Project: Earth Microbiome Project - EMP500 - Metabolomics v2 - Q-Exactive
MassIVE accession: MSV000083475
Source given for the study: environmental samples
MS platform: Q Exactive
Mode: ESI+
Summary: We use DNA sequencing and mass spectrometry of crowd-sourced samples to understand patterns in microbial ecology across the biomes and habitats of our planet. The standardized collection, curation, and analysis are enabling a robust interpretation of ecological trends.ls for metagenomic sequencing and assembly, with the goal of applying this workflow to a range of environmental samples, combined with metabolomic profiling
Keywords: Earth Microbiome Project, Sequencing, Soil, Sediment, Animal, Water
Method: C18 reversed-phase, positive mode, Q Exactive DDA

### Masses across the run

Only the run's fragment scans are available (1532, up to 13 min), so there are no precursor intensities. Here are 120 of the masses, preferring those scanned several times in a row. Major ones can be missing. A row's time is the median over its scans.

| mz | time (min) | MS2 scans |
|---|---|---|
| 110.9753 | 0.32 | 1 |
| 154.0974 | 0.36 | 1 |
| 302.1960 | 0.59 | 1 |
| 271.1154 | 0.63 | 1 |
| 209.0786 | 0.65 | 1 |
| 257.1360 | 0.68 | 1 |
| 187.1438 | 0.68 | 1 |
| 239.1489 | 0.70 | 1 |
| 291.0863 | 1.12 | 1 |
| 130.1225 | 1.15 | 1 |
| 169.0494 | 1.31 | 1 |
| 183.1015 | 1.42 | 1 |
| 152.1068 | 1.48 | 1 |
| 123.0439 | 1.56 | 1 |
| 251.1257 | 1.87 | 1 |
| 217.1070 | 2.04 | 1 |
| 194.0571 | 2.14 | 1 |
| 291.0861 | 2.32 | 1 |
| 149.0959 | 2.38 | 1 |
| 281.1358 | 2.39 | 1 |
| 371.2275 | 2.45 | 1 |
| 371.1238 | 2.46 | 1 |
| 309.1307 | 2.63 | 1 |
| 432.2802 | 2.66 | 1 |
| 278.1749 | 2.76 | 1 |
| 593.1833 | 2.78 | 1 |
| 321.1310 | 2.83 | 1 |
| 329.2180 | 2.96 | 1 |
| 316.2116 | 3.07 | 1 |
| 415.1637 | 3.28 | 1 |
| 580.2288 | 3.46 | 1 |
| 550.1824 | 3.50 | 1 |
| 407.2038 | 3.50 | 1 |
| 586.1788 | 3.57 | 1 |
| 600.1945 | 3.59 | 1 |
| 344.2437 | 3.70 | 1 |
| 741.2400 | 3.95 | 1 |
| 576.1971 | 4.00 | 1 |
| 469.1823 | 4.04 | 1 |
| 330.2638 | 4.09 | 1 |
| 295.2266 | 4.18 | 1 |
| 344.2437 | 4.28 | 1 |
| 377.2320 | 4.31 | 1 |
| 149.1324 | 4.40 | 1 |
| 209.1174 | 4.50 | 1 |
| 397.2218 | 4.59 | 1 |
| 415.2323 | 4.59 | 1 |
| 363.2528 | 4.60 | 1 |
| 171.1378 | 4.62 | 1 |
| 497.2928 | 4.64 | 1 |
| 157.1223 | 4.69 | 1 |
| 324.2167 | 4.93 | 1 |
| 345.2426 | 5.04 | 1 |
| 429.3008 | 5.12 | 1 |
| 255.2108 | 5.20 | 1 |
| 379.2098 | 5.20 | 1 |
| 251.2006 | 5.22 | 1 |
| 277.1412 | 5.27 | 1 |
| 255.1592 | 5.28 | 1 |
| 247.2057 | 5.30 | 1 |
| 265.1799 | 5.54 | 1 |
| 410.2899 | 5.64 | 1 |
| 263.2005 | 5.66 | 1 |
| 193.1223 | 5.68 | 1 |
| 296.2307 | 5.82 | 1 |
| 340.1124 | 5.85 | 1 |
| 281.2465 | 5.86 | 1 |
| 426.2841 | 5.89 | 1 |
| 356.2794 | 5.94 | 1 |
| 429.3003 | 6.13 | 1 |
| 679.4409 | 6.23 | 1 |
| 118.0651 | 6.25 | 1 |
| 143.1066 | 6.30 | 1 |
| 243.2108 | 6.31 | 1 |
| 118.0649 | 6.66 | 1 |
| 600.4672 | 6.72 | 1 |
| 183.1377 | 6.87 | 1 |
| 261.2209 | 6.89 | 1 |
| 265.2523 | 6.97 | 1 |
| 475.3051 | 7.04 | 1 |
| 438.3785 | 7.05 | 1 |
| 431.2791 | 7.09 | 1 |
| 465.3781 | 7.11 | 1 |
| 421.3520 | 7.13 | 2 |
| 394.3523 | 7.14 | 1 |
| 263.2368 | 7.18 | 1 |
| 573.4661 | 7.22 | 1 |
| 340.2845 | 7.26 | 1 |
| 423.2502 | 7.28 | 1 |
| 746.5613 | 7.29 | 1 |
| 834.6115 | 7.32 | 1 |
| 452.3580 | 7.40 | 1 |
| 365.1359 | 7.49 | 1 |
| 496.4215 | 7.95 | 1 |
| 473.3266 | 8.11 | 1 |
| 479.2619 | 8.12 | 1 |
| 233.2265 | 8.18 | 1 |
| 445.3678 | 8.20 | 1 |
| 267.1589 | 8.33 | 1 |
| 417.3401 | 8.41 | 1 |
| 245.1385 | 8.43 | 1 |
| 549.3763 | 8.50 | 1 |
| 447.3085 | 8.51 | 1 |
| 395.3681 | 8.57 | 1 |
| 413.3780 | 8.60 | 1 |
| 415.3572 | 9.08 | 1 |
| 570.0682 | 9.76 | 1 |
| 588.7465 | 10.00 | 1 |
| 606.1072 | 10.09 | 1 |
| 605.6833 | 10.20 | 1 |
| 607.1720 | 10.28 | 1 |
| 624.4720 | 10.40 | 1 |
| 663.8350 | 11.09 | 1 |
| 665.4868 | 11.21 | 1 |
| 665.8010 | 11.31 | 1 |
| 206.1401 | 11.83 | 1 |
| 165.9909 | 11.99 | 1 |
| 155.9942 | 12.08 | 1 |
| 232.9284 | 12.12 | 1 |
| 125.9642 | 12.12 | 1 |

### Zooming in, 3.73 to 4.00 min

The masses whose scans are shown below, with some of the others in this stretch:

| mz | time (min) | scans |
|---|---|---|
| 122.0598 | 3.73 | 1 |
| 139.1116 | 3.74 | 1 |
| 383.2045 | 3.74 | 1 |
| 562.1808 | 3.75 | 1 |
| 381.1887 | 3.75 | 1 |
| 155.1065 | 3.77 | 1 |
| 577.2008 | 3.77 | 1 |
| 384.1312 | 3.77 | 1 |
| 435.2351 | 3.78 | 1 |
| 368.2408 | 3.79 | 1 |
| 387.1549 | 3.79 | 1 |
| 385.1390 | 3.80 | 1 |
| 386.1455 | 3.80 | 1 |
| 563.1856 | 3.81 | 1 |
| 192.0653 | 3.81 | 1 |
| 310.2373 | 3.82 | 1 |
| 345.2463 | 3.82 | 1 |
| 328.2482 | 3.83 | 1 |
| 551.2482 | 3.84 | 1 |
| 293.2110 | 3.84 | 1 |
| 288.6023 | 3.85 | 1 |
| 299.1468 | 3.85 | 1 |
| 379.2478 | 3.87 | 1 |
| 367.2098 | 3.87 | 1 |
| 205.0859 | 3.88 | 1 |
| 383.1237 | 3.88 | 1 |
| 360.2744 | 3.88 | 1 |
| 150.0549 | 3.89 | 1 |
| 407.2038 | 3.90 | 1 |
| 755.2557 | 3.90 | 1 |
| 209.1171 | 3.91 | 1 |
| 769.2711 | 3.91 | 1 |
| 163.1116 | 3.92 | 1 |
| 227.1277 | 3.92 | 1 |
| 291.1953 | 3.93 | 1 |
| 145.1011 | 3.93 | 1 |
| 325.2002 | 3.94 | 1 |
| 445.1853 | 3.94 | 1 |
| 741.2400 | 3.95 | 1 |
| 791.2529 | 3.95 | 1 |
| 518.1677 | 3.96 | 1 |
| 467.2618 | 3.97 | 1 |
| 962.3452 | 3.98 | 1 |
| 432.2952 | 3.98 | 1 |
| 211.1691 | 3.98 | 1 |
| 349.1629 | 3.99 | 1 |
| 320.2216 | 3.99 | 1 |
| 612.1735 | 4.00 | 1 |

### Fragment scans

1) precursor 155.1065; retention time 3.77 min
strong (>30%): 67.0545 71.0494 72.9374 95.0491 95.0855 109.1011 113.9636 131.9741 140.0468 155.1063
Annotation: The ion is C9H15O2+.
Possible structures (probability): 5-pentyl-3H-furan-2-one, CCCCCC1=CCC(=O)O1 as [M+H]+ (0.10) | 4-oxononanoic acid, CCCCCC(=O)CCC(=O)O as [M+H-H2O]+ (0.06) | not listed (0.84)
Peaks: 67.0545 = C5H7+ loss of C4H8O2 | 71.0494 = C4H7O+ loss of C5H8O | 95.0491 = C6H7O+ loss of C3H8O | 95.0855 = C7H11+ loss of C2H4O2 | 109.1011 = C8H13+ loss of CH2O2 | 155.1063 = C9H15O2+ (precursor)

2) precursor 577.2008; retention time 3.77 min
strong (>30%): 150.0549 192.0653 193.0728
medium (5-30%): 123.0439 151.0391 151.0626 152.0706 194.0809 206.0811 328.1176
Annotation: By mass alone: 152.0706 C8H10NO2+, 123.0439 C7H7O2+.

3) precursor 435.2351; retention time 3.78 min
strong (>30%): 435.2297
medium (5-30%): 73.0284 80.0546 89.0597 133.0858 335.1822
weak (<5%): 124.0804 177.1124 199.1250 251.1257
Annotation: Tentative formulas, best first: C22H36NaO7+ 0.75. If right, neutral C22H36O7, [M+Na]+. If C22H36NaO7+: assigned ions: 335.1822 C17H28NaO5+, 251.1257 C12H20NaO4+, 177.1124 C8H17O4+, 133.0858 C6H13O3+, 89.0597 C4H9O2+, 73.0284 C3H5O2+.

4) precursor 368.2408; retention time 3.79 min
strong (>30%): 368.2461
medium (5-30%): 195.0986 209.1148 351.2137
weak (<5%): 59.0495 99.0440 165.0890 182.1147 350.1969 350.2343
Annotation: Losses from the precursor: NH3 to 351.2137. By mass alone: 99.0440 C5H7O2+, 59.0495 C3H7O+.

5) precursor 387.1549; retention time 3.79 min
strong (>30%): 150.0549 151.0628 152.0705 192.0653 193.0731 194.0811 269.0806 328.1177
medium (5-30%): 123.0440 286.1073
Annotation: Tentatively N-Acetyldopamine dimer-3, CC(=O)NCCc1ccc2c(c1)OC(NC(C)=O)C(c1ccc(O)c(O)c1)O2 or a related isomer (C20H22N2O6, [M+H]+). Likely class: Benzodioxanes.
Possible structures for C20H22N2O6 [M+H]+ (probability): N-Acetyldopamine dimer-3, CC(=O)NCCc1ccc2c(c1)OC(NC(C)=O)C(c1ccc(O)c(O)c1)O2 (0.21) | N-Acetyldopamine dimer-1, CC(=O)NCCc1ccc2c(c1)OC(c1ccc(O)c(O)c1)C(NC(C)=O)O2 (0.21) | not listed (0.58)
Peaks: 123.0440 = C7H7O2+ | 150.0549 = C8H8NO2+ | 151.0628 = C8H9NO2+• | 152.0705 = C8H10NO2+ | 192.0653 = C10H10NO3+ loss of C10H13NO3 | 193.0731 = C10H11NO3+• | 194.0811 = C10H12NO3+ loss of C10H11NO3 | 269.0806 = C16H13O4+ loss of C4H10N2O2 | 286.1073 = C16H16NO4+ loss of C4H7NO2 | 328.1177 = C18H18NO5+ loss of C2H5NO

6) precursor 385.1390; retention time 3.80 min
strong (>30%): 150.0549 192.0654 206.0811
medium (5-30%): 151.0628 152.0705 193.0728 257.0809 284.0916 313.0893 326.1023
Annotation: Tentatively N-Acetyldopamine dimer-2, CC(=O)NC=Cc1ccc2c(c1)OC(c1ccc(O)c(O)c1)C(NC(C)=O)O2 or a related isomer (C20H20N2O6, [M+H]+). Likely class: Benzodioxanes.
Possible structures for C20H20N2O6 [M+H]+ (probability): N-Acetyldopamine dimer-2, CC(=O)NC=Cc1ccc2c(c1)OC(c1ccc(O)c(O)c1)C(NC(C)=O)O2 (0.20) | CC(=O)NC=Cc1ccc2c(c1)OC(NC(C)=O)C(c1ccc(O)c(O)c1)O2 (0.20) | CC(=O)NC1Oc2ccc(C=C(N)C(C)=O)cc2OC1c1ccc(O)c(O)c1 (0.04) | not listed (0.56)
Peaks: 150.0549 = C8H8NO2+ | 151.0628 = C8H9NO2+• | 152.0705 = C8H10NO2+ | 192.0654 = C10H10NO3+ loss of C10H11NO3 | 193.0728 = C10H11NO3+• | 206.0811 = C11H12NO3+ loss of C9H9NO3 | 257.0809 = C15H13O4+ loss of C5H8N2O2 | 284.0916 = C16H14NO4+ loss of C4H7NO2 | 326.1023 = C18H16NO5+ loss of C2H5NO

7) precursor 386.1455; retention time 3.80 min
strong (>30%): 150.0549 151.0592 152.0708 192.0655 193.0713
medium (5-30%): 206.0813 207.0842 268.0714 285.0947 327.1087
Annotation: Losses from the precursor: C6H12O6 to 206.0813. By mass alone: 152.0708 C8H10NO2+.

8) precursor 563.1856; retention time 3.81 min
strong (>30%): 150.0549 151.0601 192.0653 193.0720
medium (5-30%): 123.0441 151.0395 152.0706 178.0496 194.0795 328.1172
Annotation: By mass alone: 152.0706 C8H10NO2+, 123.0441 C7H7O2+.

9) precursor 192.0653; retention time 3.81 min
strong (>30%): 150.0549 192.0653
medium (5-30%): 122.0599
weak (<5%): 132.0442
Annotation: The ion is C10H10NO3+.
Peaks: 122.0599 = C7H8NO+ loss of C3H2O2 | 132.0442 = C8H6NO+ loss of C2H4O2 | 150.0549 = C8H8NO2+ loss of C2H2O | 192.0653 = C10H10NO3+ (precursor)

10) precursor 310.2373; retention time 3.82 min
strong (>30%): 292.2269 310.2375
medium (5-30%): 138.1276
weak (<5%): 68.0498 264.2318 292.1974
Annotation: Level 3: related to FA 18:3;O2, with +HN -O (-0.9840 Da). Ion C18H32NO3+, neutral C18H31NO3. The scaffold is a hypothesis.
Peaks: 264.2318 = C17H30NO+ loss of CH2O2 | 292.2269 = C18H30NO2+ loss of H2O | 310.2375 = C18H32NO3+ (precursor)

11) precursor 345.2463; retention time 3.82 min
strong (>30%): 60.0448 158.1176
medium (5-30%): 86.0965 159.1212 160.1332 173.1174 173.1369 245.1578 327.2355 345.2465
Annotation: By mass alone: 173.1174 C9H17O3+, 160.1332 C8H18NO2+, 86.0965 C5H12N+, 60.0448 C2H6NO+. Commonly read as 86.0965 (leucine or isoleucine immonium), though other structures fit.

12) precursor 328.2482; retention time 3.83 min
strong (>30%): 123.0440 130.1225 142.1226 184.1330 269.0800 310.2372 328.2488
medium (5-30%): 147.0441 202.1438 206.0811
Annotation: Ion formula probably C18H34NO4+.
Possible structures for C18H33NO4 [M+H]+ (probability): 9-nitrooctadecenoic acid, CCCCCCCCC=C(CCCCCCCC(=O)O)[N+](=O)[O-] (0.10) | 10-nitrooleic acid, CCCCCCCCC(=CCCCCCCCC(=O)O)[N+](=O)[O-] (0.06) | not listed (0.84)
Peaks: 123.0440 = C7H7O2+ | 130.1225 = C7H16NO+ loss of C11H18O3 | 142.1226 = C8H16NO+ loss of C10H18O3 | 147.0441 = C9H7O2+ | 184.1330 = C10H18NO2+ loss of C8H16O2 | 202.1438 = C10H20NO3+ loss of C8H14O | 310.2372 = C18H32NO3+ loss of H2O | 328.2488 = C18H34NO4+ (precursor)

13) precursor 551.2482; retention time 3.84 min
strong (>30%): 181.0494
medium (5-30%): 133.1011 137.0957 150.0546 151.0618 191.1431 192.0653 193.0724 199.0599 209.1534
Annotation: The ion is C28H39O11+. Likely class: Tannins.
Peaks: 133.1011 = C10H13+ | 137.0957 = C9H13O+ | 181.0494 = C9H9O4+ | 191.1431 = C13H19O+ | 199.0599 = C9H11O5+ | 209.1534 = C13H21O2+

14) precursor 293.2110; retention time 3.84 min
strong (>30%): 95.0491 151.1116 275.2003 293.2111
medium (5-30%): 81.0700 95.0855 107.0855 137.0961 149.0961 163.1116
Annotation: The ion is C18H29O3+. Likely class: Fatty Acyls.
Peaks: 81.0700 = C6H9+ | 95.0491 = C6H7O+ loss of C12H22O2 | 95.0855 = C7H11+ loss of C11H18O3 | 107.0855 = C8H11+ loss of C10H18O3 | 137.0961 = C9H13O+ loss of C9H16O2 | 149.0961 = C10H13O+ loss of C8H16O2 | 151.1116 = C10H15O+ loss of C8H14O2 | 163.1116 = C11H15O+ loss of C7H14O2 | 275.2003 = C18H27O2+ loss of H2O | 293.2111 = C18H29O3+ (precursor)

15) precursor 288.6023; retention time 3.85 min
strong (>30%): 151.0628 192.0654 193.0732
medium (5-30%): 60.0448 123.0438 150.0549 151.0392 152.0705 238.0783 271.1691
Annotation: By mass alone: 60.0448 C2H6NO+.

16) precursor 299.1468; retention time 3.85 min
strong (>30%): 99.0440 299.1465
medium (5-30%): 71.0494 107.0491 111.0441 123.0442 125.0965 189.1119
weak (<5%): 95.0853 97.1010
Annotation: By mass alone: 125.0965 C8H13O+, 107.0491 C7H7O+, 99.0440 C5H7O2+, 97.1010 C7H13+, 95.0853 C7H11+, 71.0494 C4H7O+. Tentative formulas, best first: C13H24NaO6+ 0.08.

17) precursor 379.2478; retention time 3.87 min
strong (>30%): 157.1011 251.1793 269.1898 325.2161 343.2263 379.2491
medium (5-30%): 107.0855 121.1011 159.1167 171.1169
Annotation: Ion C22H35O5+, likely [M+H]+ of C22H34O5; structure open. Likely class: Steroids and steroid derivatives.
Peaks: 107.0855 = C8H11+ | 157.1011 = C12H13+ | 159.1167 = C12H15+ | 171.1169 = C13H15+ | 251.1793 = C19H23+ | 269.1898 = C19H25O+ | 325.2161 = C22H29O2+ loss of 3 H2O | 343.2263 = C22H31O3+ loss of 2 H2O | 379.2491 = C22H35O5+ (precursor)

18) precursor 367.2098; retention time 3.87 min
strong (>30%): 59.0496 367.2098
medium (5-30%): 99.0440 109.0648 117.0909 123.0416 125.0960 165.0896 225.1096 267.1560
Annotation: By mass alone: 125.0960 C8H13O+, 117.0909 C6H13O2+, 109.0648 C7H9O+, 99.0440 C5H7O2+, 59.0496 C3H7O+.

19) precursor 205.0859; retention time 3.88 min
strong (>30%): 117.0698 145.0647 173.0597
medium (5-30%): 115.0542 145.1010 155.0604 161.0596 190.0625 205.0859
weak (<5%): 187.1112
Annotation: Level 3: related to the [M+H-H2O]+ ion of Sinapyl alcohol, COc1cc(C=CCO)cc(OC)c1O, with +C (+12.0000 Da). That gives C12H13O3+. The formula is firmer than the structure.
Peaks: 115.0542 = C9H7+ loss of C3H6O3 | 117.0698 = C9H9+ loss of C3H4O3 | 145.0647 = C10H9O+ loss of C2H4O2 | 161.0596 = C10H9O2+ loss of C2H4O | 173.0597 = C11H9O2+ loss of CH4O | 205.0859 = C12H13O3+ (precursor)

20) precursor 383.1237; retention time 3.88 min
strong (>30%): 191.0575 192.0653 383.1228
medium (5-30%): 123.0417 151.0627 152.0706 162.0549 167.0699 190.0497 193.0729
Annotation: Possibly a dimer of the ion at 192.0653. Tentative formulas, best first: C20H19N2O6+ 0.83. If right, neutral C20H18N2O6, [M+H]+. If C20H19N2O6+: peaks explained: 192.0653 C10H10NO3+, 190.0497 C10H8NO3+, 167.0699 C9H11O3+, 162.0549 C9H8NO2+, 152.0706 C8H10NO2+.

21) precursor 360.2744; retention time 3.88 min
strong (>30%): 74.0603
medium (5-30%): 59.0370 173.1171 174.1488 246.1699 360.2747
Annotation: Ion formula probably C19H38NO5+. A better scan would help confirm this.
Peaks: 74.0603 = C3H8NO+ | 173.1171 = C9H17O3+ loss of C10H21NO2 | 174.1488 = C9H20NO2+ loss of C10H18O3 | 246.1699 = C12H24NO4+ loss of C7H14O | 360.2747 = C19H38NO5+ (precursor)

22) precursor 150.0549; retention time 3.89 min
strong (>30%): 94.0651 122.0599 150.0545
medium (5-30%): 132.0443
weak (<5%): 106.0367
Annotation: The ion is C8H8NO2+.
Peaks: 94.0651 = C6H8N+ loss of C2O2 | 122.0599 = C7H8NO+ loss of CO | 132.0443 = C8H6NO+ loss of H2O | 150.0545 = C8H8NO2+ (precursor)

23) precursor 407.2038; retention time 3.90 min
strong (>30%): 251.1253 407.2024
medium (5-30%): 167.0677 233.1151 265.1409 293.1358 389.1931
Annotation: Ion C20H32NaO7+, likely [M+Na]+ of C20H32O7; structure open. A better scan would help confirm this.
Peaks: 167.0677 = C7H12NaO3+ | 233.1151 = C12H18NaO3+ loss of C8H14O4 | 251.1253 = C12H20NaO4+ loss of C8H12O3 | 265.1409 = C13H22NaO4+ loss of C7H10O3 | 293.1358 = C14H22NaO5+ loss of C6H10O2 | 389.1931 = C20H30NaO6+ loss of H2O | 407.2024 = C20H32NaO7+ (precursor)

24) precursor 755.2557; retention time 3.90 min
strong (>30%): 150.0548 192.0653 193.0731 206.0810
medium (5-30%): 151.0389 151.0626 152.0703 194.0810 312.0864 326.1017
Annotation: By mass alone: 152.0703 C8H10NO2+.

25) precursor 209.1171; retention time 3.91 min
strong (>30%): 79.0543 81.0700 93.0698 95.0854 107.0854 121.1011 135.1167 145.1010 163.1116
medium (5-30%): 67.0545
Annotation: The ion is C12H17O3+.
Peaks: 67.0545 = C5H7+ loss of C7H10O3 | 79.0543 = C6H7+ loss of C6H10O3 | 81.0700 = C6H9+ loss of C6H8O3 | 93.0698 = C7H9+ loss of C5H8O3 | 95.0854 = C7H11+ loss of C5H6O3 | 107.0854 = C8H11+ loss of C4H6O3 | 135.1167 = C10H15+ loss of C2H2O3 | 145.1010 = C11H13+ loss of CH2O2 + H2O | 163.1116 = C11H15O+ loss of CH2O2

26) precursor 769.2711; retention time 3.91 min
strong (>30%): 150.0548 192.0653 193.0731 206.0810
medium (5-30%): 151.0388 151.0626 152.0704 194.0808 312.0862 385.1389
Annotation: By mass alone: 152.0704 C8H10NO2+.

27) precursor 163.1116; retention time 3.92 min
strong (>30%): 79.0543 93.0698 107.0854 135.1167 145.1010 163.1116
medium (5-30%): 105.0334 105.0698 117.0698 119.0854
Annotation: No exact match. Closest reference: Dihydrojasmonic Acid, CCCCCC1C(=O)CCC1CC(=O)O ([M+H-2H2O]+ 177.1274), shifted by -14.0157 (-CH2). That gives C11H15O+. Treat the relationship as a lead only.
Peaks: 79.0543 = C6H7+ loss of C5H8O | 93.0698 = C7H9+ loss of C4H6O | 105.0698 = C8H9+ loss of C3H6O | 107.0854 = C8H11+ loss of C3H4O | 117.0698 = C9H9+ loss of C2H6O | 119.0854 = C9H11+ loss of C2H4O | 135.1167 = C10H15+ loss of CO | 145.1010 = C11H13+ loss of H2O | 163.1116 = C11H15O+ (precursor)

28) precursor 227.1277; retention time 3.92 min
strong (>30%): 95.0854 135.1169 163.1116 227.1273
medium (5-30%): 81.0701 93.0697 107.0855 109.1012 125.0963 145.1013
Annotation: The ion is C12H19O4+. May be an in-source fragment.
Peaks: 81.0701 = C6H9+ loss of C6H10O4 | 93.0697 = C7H9+ loss of C5H10O4 | 95.0854 = C7H11+ loss of C5H8O4 | 107.0855 = C8H11+ loss of C4H8O4 | 109.1012 = C8H13+ loss of C4H6O4 | 125.0963 = C8H13O+ loss of C4H6O3 | 135.1169 = C10H15+ loss of C2H4O4 | 145.1013 = C11H13+ | 163.1116 = C11H15O+ loss of CH2O2 + H2O | 227.1273 = C12H19O4+ (precursor)

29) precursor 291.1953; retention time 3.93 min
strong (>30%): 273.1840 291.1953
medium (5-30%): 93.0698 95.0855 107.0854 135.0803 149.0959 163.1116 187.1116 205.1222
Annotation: Level 3: related to the [M+H]+ ion of Isopetasol, CC(C)=C1CC2(C)C(=CC1=O)CCC(O)C2C, with +C3H4O (+56.0262 Da). Likely C18H26O3, observed as [M+H]+. The scaffold is a hypothesis.
Peaks: 93.0698 = C7H9+ loss of C11H18O3 | 95.0855 = C7H11+ loss of C11H16O3 | 107.0854 = C8H11+ loss of C10H16O3 | 135.0803 = C9H11O+ loss of C9H16O2 | 149.0959 = C10H13O+ loss of C8H14O2 | 163.1116 = C11H15O+ loss of C7H12O2 | 187.1116 = C13H15O+ loss of C5H12O2 | 205.1222 = C13H17O2+ loss of C5H10O | 273.1840 = C18H25O2+ loss of H2O | 291.1953 = C18H27O3+ (precursor)

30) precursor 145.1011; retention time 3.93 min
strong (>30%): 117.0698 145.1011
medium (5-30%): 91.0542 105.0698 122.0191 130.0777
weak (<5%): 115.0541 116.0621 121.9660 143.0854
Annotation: The ion is C11H13+.
Possible structures for C11H14O [M+H-H2O]+ (probability): 4-methyl-1,2,3,4-tetrahydronaphthalen-1-ol, CC1CCC(O)c2ccccc21 (0.04) | 1-methyl-3,4-dihydro-2H-naphthalen-1-ol, CC1(O)CCCc2ccccc21 (0.04) | 2,2-dimethyl-1,3-dihydroinden-1-ol, CC1(C)Cc2ccccc2C1O (0.03) | not listed (0.89)
Peaks: 91.0542 = C7H7+ loss of C4H6 | 105.0698 = C8H9+ loss of C3H4 | 115.0541 = C9H7+ loss of C2H6 | 117.0698 = C9H9+ loss of C2H4 | 130.0777 = C10H10+• | 145.1011 = C11H13+ (precursor)

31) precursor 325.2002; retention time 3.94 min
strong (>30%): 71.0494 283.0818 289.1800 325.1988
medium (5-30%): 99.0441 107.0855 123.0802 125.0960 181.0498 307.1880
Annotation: Losses from the precursor: 2 H2O to 289.1800. By mass alone: 125.0960 C8H13O+, 123.0802 C8H11O+, 107.0855 C8H11+, 99.0441 C5H7O2+, 71.0494 C4H7O+.

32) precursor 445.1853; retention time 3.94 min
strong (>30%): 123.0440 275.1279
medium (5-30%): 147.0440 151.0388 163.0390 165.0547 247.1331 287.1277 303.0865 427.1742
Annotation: The ion is C24H29O8+.
Peaks: 123.0440 = C7H7O2+ | 147.0440 = C9H7O2+ | 151.0388 = C8H7O3+ | 163.0390 = C9H7O3+ | 165.0547 = C9H9O3+ | 247.1331 = C15H19O3+ loss of C9H10O5 | 275.1279 = C16H19O4+ loss of C8H10O4 | 287.1277 = C17H19O4+ loss of C7H10O4 | 303.0865 = C16H15O6+ loss of C8H14O2 | 427.1742 = C24H27O7+ loss of H2O

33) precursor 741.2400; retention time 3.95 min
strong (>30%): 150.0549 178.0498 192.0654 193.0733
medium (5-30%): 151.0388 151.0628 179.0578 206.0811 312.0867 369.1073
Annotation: No annotation.

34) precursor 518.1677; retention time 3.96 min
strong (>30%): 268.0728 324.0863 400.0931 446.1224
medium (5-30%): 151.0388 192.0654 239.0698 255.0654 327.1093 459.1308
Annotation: No confident match or formula.

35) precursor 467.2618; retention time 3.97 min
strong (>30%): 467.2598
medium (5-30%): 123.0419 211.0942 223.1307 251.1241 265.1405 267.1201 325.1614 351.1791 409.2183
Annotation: Ion C23H40NaO8+, likely [M+Na]+ of C23H40O8; structure open.
Peaks: 123.0419 = C5H8NaO2+ | 211.0942 = C9H16NaO4+ | 223.1307 = C11H20NaO3+ | 265.1405 = C13H22NaO4+ | 267.1201 = C12H20NaO5+ | 325.1614 = C15H26NaO6+ loss of C8H14O2 | 409.2183 = C20H34NaO7+ loss of C3H6O | 467.2598 = C23H40NaO8+ (precursor)

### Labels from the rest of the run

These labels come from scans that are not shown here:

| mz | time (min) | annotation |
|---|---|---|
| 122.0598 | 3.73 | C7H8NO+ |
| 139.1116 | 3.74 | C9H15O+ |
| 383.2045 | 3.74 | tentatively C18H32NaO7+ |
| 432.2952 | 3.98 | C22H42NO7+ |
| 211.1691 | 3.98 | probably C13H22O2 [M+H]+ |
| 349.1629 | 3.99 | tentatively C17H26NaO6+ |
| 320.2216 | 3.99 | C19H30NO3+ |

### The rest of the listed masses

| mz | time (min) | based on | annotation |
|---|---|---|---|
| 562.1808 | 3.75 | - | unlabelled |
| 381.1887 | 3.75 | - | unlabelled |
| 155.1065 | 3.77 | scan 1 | C9H15O2+ |
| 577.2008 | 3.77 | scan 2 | unlabelled |
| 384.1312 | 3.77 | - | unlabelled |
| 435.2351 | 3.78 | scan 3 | unlabelled |
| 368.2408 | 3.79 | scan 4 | unlabelled |
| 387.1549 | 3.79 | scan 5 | tentatively N-Acetyldopamine dimer-3 or an isomer, C20H22N2O6 [M+H]+ |
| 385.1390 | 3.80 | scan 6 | tentatively N-Acetyldopamine dimer-2 or an isomer, C20H20N2O6 [M+H]+ |
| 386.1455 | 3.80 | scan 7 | unlabelled |
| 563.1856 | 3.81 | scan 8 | unlabelled |
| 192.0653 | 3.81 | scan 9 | C10H10NO3+ |
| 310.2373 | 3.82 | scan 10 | C18H32NO3+ |
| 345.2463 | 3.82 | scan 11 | unlabelled |
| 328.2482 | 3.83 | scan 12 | tentatively C18H34NO4+ |
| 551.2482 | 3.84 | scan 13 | C28H39O11+ |
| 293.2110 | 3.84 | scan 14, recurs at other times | C18H29O3+ (perhaps background, or a peak's tail) |
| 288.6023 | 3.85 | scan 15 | unlabelled |
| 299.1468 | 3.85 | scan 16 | unlabelled |
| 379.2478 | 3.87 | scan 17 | probably C22H34O5 [M+H]+ |
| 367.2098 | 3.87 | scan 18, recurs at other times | unlabelled (perhaps background, or a peak's tail) |
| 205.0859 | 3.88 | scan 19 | C12H13O3+ |
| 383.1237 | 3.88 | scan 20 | unlabelled |
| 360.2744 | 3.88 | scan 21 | tentatively C19H38NO5+ |
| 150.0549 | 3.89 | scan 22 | C8H8NO2+ |
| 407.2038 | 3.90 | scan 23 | probably C20H32O7 [M+Na]+ |
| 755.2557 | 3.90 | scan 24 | unlabelled |
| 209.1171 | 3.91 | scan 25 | C12H17O3+ |
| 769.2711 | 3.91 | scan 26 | unlabelled |
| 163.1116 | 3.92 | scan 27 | C11H15O+ |
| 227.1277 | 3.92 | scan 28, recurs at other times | C12H19O4+ (perhaps background, or a peak's tail) |
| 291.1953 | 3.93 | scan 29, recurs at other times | probably C18H26O3 [M+H]+ (perhaps background, or a peak's tail) |
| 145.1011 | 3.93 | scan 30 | C11H13+ |
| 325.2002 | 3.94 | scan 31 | unlabelled |
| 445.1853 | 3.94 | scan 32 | C24H29O8+ |
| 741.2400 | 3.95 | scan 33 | unlabelled |
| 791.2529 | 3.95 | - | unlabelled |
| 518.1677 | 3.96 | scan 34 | unlabelled |
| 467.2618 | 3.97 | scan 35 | probably C23H40O8 [M+Na]+ |
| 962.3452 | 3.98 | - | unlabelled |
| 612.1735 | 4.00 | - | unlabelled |